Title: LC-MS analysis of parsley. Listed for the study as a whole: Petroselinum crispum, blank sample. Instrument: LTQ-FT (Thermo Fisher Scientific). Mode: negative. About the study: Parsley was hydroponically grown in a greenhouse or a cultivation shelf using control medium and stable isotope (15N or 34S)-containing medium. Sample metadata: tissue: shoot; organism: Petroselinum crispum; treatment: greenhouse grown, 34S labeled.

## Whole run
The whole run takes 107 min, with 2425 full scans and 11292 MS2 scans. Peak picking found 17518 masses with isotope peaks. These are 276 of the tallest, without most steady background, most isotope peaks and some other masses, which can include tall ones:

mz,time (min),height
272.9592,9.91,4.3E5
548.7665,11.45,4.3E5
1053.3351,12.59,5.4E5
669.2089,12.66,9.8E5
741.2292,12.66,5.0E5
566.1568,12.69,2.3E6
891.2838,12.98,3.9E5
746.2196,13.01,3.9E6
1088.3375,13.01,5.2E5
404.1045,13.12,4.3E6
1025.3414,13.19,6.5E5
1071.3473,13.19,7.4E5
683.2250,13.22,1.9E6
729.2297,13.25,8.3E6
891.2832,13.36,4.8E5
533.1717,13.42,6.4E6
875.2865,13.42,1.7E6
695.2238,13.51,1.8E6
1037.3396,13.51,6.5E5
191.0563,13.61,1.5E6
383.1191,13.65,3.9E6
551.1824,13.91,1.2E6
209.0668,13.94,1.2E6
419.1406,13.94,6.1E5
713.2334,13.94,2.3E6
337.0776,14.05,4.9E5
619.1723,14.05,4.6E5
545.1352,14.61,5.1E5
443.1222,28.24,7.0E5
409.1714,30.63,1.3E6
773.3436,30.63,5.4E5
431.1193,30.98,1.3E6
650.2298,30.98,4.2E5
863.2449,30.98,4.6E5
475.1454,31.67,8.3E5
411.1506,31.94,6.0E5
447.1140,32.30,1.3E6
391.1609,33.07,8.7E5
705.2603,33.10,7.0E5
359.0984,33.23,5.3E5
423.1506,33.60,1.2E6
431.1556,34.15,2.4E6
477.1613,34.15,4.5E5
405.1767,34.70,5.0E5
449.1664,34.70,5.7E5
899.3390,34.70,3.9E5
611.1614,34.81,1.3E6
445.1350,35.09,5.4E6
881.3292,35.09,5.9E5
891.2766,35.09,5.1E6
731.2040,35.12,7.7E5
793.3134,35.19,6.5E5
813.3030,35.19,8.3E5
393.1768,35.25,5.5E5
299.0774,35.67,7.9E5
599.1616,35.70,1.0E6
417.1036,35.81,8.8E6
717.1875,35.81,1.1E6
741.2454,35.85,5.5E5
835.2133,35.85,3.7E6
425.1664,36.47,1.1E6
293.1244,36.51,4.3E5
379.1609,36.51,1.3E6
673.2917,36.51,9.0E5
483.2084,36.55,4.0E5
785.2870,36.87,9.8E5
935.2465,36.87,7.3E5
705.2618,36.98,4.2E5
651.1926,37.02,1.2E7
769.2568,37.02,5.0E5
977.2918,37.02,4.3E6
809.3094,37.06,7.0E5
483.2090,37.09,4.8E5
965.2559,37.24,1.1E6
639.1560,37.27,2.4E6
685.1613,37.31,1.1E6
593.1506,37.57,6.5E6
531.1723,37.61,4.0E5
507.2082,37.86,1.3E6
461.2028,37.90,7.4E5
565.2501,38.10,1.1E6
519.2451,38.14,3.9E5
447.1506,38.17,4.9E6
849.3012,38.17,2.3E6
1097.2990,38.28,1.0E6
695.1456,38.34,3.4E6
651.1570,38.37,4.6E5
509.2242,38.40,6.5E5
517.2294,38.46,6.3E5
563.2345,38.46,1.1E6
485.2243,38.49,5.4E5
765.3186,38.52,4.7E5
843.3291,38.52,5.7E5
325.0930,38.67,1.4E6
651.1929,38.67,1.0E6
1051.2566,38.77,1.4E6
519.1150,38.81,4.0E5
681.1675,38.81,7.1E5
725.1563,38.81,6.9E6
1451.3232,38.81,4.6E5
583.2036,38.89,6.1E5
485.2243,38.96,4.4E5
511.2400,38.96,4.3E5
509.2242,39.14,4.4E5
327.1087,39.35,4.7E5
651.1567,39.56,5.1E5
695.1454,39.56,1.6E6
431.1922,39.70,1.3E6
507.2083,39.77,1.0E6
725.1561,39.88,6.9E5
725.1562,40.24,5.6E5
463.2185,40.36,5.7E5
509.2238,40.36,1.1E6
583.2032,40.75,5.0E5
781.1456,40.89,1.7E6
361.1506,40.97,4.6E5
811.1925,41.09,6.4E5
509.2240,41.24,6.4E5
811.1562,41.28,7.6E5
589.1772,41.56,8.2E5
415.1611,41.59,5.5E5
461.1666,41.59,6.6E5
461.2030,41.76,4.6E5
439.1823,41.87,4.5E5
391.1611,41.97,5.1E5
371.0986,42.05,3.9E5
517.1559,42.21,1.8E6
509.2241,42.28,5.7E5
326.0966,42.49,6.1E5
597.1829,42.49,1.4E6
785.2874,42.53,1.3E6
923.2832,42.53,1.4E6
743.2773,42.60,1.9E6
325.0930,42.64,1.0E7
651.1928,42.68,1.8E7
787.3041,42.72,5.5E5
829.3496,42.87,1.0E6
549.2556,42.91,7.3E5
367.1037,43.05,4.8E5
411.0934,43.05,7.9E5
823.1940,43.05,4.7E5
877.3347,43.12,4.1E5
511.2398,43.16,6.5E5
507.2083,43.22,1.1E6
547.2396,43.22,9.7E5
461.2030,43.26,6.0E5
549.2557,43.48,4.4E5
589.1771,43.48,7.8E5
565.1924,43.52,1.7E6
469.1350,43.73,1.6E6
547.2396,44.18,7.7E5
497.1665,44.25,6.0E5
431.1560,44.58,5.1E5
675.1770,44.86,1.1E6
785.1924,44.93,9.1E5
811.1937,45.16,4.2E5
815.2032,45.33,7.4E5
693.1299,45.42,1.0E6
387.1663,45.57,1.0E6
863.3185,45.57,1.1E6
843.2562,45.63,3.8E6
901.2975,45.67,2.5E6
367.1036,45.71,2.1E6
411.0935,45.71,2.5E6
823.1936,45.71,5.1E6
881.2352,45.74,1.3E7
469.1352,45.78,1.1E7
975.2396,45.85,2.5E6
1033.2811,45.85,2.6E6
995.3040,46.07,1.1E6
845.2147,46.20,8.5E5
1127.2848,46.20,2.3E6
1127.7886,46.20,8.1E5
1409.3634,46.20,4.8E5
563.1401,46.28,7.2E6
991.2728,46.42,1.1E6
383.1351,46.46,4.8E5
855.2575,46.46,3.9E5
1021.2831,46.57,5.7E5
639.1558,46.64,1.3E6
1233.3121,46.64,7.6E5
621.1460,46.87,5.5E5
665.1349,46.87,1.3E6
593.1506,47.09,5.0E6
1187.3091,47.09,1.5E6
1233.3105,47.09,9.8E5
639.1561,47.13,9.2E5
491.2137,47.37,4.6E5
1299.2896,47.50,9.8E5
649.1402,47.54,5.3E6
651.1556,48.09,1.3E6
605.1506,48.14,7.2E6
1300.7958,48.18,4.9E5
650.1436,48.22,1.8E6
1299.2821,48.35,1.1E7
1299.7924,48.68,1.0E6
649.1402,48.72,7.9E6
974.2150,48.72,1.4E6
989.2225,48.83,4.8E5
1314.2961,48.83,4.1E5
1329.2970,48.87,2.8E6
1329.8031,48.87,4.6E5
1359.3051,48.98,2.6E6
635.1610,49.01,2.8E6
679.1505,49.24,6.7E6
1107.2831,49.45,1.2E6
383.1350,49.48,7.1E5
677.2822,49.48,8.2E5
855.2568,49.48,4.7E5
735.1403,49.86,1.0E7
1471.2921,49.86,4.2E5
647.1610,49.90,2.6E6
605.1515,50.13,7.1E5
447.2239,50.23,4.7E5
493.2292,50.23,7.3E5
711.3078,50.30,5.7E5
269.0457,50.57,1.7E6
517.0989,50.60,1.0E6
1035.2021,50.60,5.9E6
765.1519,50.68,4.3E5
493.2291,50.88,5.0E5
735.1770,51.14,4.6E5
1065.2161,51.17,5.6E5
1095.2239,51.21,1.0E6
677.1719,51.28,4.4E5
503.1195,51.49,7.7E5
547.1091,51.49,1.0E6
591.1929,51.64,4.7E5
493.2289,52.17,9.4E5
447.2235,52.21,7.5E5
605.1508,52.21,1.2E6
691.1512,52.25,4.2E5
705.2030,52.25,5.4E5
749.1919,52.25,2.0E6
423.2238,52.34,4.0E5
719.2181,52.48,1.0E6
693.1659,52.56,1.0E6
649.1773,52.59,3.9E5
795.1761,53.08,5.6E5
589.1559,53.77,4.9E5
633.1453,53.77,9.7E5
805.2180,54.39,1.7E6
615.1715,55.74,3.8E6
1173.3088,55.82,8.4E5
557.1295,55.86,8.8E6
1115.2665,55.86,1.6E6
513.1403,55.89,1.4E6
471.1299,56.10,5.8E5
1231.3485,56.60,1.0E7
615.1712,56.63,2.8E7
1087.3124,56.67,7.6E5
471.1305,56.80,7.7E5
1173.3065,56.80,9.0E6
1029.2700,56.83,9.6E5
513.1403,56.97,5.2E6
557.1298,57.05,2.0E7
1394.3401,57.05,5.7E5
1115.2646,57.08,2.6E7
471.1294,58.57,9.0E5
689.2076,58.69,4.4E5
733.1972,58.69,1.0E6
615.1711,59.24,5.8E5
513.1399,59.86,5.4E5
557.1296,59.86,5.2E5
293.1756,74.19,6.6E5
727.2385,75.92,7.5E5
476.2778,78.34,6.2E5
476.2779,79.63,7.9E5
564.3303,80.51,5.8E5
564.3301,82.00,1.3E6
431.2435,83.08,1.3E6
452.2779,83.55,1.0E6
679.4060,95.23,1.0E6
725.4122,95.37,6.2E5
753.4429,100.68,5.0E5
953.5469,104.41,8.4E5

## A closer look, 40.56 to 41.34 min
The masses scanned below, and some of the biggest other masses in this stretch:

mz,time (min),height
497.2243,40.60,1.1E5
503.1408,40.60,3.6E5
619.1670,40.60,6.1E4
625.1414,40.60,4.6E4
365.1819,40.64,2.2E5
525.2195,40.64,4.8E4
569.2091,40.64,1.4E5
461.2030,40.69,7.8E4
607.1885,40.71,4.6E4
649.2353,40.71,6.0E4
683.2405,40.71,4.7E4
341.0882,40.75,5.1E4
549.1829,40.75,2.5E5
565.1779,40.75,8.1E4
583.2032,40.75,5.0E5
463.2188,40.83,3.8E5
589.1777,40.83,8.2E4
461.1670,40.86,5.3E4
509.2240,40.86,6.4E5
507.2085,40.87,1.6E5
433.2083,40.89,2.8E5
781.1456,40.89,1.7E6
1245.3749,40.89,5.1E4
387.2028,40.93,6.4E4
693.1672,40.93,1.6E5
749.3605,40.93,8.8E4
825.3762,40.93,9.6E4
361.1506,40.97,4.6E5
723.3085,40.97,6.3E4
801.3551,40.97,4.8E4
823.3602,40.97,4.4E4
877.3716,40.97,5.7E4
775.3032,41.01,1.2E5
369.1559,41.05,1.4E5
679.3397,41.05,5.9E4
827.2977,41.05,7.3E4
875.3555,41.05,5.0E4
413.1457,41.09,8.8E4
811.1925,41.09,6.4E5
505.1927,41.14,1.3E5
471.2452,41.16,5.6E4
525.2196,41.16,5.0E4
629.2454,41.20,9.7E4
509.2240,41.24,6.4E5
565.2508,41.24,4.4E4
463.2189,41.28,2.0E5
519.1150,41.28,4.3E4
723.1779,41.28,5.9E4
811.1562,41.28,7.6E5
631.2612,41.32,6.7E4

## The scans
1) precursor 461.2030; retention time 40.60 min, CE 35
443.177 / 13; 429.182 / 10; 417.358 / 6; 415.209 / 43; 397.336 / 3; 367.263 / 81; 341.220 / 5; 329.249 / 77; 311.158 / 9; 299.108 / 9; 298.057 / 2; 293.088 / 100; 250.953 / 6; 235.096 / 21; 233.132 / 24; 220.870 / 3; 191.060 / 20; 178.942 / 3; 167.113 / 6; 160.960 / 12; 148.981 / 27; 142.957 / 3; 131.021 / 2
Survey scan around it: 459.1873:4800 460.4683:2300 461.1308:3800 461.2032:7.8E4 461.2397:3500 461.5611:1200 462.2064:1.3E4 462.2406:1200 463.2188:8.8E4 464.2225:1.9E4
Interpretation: Ion formula probably C21H33O11-. A better scan would help confirm this. Much of the strong signal is not assigned to this ion.

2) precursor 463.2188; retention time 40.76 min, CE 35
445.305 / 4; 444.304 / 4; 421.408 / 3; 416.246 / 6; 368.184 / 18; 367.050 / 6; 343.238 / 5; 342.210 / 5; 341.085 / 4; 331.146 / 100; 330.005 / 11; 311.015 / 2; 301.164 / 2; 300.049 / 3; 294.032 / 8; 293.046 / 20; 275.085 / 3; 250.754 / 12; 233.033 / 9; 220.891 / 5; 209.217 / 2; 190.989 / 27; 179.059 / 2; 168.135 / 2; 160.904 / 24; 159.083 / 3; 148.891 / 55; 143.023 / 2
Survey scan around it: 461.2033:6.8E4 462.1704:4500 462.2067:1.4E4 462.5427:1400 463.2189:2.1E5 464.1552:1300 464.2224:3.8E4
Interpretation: The ion is C21H35O11-. A better scan would help confirm this. Much of the strong signal is not assigned to this ion.

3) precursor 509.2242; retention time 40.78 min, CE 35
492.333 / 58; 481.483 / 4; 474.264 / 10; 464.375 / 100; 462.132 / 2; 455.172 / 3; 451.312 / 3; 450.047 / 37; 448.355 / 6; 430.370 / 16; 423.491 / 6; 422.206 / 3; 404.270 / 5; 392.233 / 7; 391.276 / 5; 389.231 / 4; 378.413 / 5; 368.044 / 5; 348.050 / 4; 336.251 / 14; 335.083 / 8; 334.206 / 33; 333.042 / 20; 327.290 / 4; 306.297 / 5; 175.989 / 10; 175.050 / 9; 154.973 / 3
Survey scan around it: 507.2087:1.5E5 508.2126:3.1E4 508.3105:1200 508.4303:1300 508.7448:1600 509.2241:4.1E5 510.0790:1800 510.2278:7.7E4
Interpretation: Ion formula probably C22H37O13-. This ion alone may not settle the call. Much of the strong signal is not assigned to this ion.

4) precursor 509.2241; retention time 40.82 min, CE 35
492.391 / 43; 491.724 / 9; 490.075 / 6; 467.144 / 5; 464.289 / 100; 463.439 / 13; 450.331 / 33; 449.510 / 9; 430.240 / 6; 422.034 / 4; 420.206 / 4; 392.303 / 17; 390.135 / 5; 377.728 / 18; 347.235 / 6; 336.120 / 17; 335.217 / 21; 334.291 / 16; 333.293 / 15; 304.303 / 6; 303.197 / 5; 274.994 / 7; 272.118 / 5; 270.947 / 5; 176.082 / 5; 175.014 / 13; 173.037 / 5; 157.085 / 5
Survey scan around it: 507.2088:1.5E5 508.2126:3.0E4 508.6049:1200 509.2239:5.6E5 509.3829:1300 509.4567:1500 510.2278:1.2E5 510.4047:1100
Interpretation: Ion formula probably C22H37O13-. This ion alone may not settle the call. Much of the strong signal is not assigned to this ion.

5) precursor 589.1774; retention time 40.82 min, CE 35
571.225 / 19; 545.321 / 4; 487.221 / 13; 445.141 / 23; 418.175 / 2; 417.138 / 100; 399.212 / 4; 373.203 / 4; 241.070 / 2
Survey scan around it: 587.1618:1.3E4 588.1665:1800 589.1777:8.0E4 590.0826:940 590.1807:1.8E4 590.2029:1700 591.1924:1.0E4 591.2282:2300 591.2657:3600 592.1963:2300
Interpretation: Formula candidates: C33H28F3N2O3S-, score 0.40. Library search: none.

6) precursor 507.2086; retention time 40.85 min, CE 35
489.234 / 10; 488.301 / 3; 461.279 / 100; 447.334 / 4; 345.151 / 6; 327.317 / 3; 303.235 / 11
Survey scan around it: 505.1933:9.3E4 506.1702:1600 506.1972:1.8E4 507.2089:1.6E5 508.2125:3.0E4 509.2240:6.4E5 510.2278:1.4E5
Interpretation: Ion formula probably C22H35O13-. This ion alone may not settle the call. Much of the strong signal is not assigned to this ion.

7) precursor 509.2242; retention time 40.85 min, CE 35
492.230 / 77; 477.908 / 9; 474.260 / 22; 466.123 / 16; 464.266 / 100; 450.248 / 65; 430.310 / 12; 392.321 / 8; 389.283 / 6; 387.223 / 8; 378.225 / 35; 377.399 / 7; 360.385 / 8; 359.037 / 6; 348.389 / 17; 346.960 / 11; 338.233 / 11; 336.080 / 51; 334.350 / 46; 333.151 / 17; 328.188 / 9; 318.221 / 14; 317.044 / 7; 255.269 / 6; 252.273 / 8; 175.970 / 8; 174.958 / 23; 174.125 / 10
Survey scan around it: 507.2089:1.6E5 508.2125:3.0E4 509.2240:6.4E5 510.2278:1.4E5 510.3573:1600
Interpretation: Ion formula probably C22H37O13-. This ion alone may not settle the call. Much of the strong signal is not assigned to this ion.

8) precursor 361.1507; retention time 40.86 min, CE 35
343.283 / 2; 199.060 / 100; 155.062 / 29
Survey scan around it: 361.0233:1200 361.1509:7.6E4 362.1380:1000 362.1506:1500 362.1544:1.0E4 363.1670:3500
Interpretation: Ion formula probably C16H25O9-. This ion alone may not settle the call.

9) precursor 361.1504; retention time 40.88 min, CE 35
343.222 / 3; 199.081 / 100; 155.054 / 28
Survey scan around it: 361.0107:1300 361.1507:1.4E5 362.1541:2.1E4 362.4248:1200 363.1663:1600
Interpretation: Ion formula probably C16H25O9-. This ion alone may not settle the call.

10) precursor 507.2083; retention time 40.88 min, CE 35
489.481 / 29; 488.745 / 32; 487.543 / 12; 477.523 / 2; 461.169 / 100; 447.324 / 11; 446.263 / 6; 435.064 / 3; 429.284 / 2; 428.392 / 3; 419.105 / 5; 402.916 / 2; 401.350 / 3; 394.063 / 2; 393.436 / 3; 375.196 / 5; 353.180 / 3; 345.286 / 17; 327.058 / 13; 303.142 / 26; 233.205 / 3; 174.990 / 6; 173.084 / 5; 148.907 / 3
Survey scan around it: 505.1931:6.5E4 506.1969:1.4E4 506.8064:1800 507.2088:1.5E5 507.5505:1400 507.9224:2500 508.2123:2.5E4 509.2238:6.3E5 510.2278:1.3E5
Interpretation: Ion formula probably C22H35O13-. This ion alone may not settle the call.

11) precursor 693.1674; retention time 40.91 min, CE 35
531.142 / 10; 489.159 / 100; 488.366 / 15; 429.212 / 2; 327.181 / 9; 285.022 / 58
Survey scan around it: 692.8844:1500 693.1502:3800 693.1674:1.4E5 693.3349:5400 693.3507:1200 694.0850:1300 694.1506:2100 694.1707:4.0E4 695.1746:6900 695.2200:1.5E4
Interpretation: Formula candidates: C24H38O21P-, score 0.31. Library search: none.

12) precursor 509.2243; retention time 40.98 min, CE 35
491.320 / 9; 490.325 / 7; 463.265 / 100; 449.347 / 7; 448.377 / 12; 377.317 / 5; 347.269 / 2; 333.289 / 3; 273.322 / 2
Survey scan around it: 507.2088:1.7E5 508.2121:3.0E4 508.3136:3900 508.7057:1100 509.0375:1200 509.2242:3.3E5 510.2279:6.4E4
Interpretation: The ion is C22H37O13-. A better scan would help confirm this. Much of the strong signal is not assigned to this ion.

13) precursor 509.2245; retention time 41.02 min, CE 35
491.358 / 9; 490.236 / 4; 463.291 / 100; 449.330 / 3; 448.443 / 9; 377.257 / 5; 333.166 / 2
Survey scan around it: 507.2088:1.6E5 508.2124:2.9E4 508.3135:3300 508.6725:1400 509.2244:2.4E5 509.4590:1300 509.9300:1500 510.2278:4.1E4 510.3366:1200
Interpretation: The ion is C22H37O13-. A better scan would help confirm this. Much of the strong signal is not assigned to this ion.

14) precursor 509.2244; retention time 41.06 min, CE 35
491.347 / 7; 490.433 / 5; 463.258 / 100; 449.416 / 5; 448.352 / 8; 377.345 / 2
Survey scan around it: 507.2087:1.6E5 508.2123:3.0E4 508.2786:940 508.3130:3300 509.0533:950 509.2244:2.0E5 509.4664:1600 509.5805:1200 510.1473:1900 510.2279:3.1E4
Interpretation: Ion formula probably C22H37O13-. This ion alone may not settle the call. Much of the strong signal is not assigned to this ion.

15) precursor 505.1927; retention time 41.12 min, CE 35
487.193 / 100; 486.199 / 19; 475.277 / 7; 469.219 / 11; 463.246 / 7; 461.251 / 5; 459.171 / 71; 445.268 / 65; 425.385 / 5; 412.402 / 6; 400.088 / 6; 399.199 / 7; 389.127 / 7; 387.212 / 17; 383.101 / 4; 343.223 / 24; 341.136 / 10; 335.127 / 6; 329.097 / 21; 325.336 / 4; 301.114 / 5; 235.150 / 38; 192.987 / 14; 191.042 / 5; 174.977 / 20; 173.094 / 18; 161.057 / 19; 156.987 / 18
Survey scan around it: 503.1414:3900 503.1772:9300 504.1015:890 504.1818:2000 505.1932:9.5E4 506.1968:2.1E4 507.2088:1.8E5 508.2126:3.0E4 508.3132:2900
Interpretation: Ion formula probably C22H33O13-. A better scan would help confirm this. Much of the strong signal is not assigned to this ion.

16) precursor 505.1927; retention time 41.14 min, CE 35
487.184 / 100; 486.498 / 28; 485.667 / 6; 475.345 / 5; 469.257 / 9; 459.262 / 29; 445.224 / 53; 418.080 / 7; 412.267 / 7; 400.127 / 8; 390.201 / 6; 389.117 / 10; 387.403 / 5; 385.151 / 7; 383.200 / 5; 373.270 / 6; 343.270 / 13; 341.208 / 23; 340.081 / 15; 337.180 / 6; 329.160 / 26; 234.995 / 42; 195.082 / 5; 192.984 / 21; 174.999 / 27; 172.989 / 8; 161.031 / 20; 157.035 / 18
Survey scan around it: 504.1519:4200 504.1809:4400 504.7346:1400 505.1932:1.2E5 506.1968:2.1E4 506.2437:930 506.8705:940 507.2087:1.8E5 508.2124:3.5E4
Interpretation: Ion formula probably C22H33O13-. A better scan would help confirm this. Estimated probability 0.82.
Fragment ions:
- m/z 195.082 C14H11O-
- m/z 329.160 C16H25O7- (loss of C6H8O6)
- m/z 340.081 C15H16O9-•
- m/z 385.151 C18H25O9- (loss of C4H8O4)
- m/z 487.184 C22H31O12- (loss of H2O)

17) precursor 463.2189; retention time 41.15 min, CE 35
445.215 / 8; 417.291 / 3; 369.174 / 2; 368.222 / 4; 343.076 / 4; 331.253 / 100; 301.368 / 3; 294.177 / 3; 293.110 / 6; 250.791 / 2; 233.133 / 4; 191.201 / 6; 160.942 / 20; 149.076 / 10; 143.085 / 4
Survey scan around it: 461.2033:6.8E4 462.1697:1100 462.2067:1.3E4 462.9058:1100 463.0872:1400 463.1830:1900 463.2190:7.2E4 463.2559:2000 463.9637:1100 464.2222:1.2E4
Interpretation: Ion formula probably C21H35O11-. This ion alone may not settle the call. Much of the strong signal is not assigned to this ion.

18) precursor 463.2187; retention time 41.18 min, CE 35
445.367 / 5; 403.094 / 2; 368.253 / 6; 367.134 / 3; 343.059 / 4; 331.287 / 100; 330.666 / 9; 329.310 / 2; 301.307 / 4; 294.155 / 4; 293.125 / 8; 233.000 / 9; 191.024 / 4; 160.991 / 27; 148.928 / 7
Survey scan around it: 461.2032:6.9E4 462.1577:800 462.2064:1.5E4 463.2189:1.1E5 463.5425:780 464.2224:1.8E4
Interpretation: Ion formula probably C21H35O11-. This ion alone may not settle the call. Much of the strong signal is not assigned to this ion.

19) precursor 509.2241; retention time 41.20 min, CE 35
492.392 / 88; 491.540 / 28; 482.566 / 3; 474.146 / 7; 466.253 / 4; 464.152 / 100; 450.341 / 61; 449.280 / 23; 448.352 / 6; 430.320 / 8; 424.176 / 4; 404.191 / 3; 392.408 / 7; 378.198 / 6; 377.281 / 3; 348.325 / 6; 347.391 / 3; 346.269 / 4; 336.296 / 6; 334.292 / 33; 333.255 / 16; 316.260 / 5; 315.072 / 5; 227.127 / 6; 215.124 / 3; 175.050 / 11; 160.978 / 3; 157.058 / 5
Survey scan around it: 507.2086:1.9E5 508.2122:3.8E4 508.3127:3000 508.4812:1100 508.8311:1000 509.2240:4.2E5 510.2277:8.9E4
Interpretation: Ion formula probably C22H37O13-. Much of the strong signal is not assigned to this ion.

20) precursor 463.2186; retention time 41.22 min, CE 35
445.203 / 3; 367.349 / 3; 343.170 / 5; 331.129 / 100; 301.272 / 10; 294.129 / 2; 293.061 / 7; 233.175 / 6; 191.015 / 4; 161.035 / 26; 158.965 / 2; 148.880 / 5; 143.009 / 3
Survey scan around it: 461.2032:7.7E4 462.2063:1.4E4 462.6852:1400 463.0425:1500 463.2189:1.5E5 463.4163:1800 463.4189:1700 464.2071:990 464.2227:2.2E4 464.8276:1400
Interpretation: Ion formula probably C21H35O11-. This ion alone may not settle the call. Much of the strong signal is not assigned to this ion.

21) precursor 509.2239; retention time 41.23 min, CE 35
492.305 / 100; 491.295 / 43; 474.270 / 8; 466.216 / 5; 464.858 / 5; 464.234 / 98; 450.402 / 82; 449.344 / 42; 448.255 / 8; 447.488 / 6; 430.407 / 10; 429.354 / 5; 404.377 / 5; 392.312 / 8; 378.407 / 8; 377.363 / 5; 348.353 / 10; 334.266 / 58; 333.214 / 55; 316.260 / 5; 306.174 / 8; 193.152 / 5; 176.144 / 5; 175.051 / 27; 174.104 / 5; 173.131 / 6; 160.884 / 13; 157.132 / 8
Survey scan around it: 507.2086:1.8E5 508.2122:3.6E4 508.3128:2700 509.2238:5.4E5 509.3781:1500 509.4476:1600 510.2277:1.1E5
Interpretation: The ion is C22H37O13-. A better scan would help confirm this. Much of the strong signal is not assigned to this ion.

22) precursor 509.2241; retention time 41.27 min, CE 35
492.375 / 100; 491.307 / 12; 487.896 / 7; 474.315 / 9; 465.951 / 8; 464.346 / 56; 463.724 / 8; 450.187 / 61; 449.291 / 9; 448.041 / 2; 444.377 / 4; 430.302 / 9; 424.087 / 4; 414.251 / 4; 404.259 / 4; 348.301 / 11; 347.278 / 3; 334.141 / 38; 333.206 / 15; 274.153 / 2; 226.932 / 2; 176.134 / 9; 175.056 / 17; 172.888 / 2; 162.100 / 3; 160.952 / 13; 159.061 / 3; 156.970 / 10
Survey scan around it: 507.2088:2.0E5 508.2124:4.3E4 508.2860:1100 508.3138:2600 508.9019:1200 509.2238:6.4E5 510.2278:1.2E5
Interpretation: The ion is C22H37O13-. A better scan would help confirm this. Much of the strong signal is not assigned to this ion.

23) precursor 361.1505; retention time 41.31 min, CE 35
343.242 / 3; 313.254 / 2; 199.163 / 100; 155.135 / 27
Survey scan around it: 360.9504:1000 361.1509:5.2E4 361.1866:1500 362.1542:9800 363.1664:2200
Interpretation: Ion formula probably C16H25O9-. A better scan would help confirm this. Much of the strong signal is not assigned to this ion.

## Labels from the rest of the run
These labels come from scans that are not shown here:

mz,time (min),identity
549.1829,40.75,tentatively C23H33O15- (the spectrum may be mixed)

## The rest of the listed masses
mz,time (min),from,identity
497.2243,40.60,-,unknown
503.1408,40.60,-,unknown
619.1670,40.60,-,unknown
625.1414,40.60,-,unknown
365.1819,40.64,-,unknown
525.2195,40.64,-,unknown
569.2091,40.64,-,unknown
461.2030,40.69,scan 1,tentatively C21H33O11- (the spectrum may be mixed)
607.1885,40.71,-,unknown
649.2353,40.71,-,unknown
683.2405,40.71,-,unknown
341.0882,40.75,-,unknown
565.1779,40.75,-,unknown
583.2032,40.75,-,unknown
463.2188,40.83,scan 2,probably C21H35O11- (the spectrum may be mixed)
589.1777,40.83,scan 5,unknown
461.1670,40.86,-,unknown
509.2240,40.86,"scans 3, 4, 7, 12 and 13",tentatively C22H37O13- (the spectrum may be mixed)
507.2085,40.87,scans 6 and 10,tentatively C22H35O13- (the spectrum may be mixed)
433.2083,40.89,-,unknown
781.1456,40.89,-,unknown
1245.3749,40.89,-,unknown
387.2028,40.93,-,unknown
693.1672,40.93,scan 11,unknown
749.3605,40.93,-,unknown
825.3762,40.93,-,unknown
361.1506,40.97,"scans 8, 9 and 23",tentatively C16H25O9-
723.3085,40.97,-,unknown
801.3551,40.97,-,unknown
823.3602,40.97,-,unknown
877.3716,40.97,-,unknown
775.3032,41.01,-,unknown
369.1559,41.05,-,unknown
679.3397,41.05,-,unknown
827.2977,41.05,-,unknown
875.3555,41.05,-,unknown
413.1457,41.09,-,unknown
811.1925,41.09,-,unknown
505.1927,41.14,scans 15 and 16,tentatively C22H33O13- (the spectrum may be mixed)
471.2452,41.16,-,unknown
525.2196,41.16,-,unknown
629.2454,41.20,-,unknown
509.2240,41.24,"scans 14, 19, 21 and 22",tentatively C22H37O13- (the spectrum may be mixed)
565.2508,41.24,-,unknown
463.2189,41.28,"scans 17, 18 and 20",tentatively C21H35O11- (the spectrum may be mixed)
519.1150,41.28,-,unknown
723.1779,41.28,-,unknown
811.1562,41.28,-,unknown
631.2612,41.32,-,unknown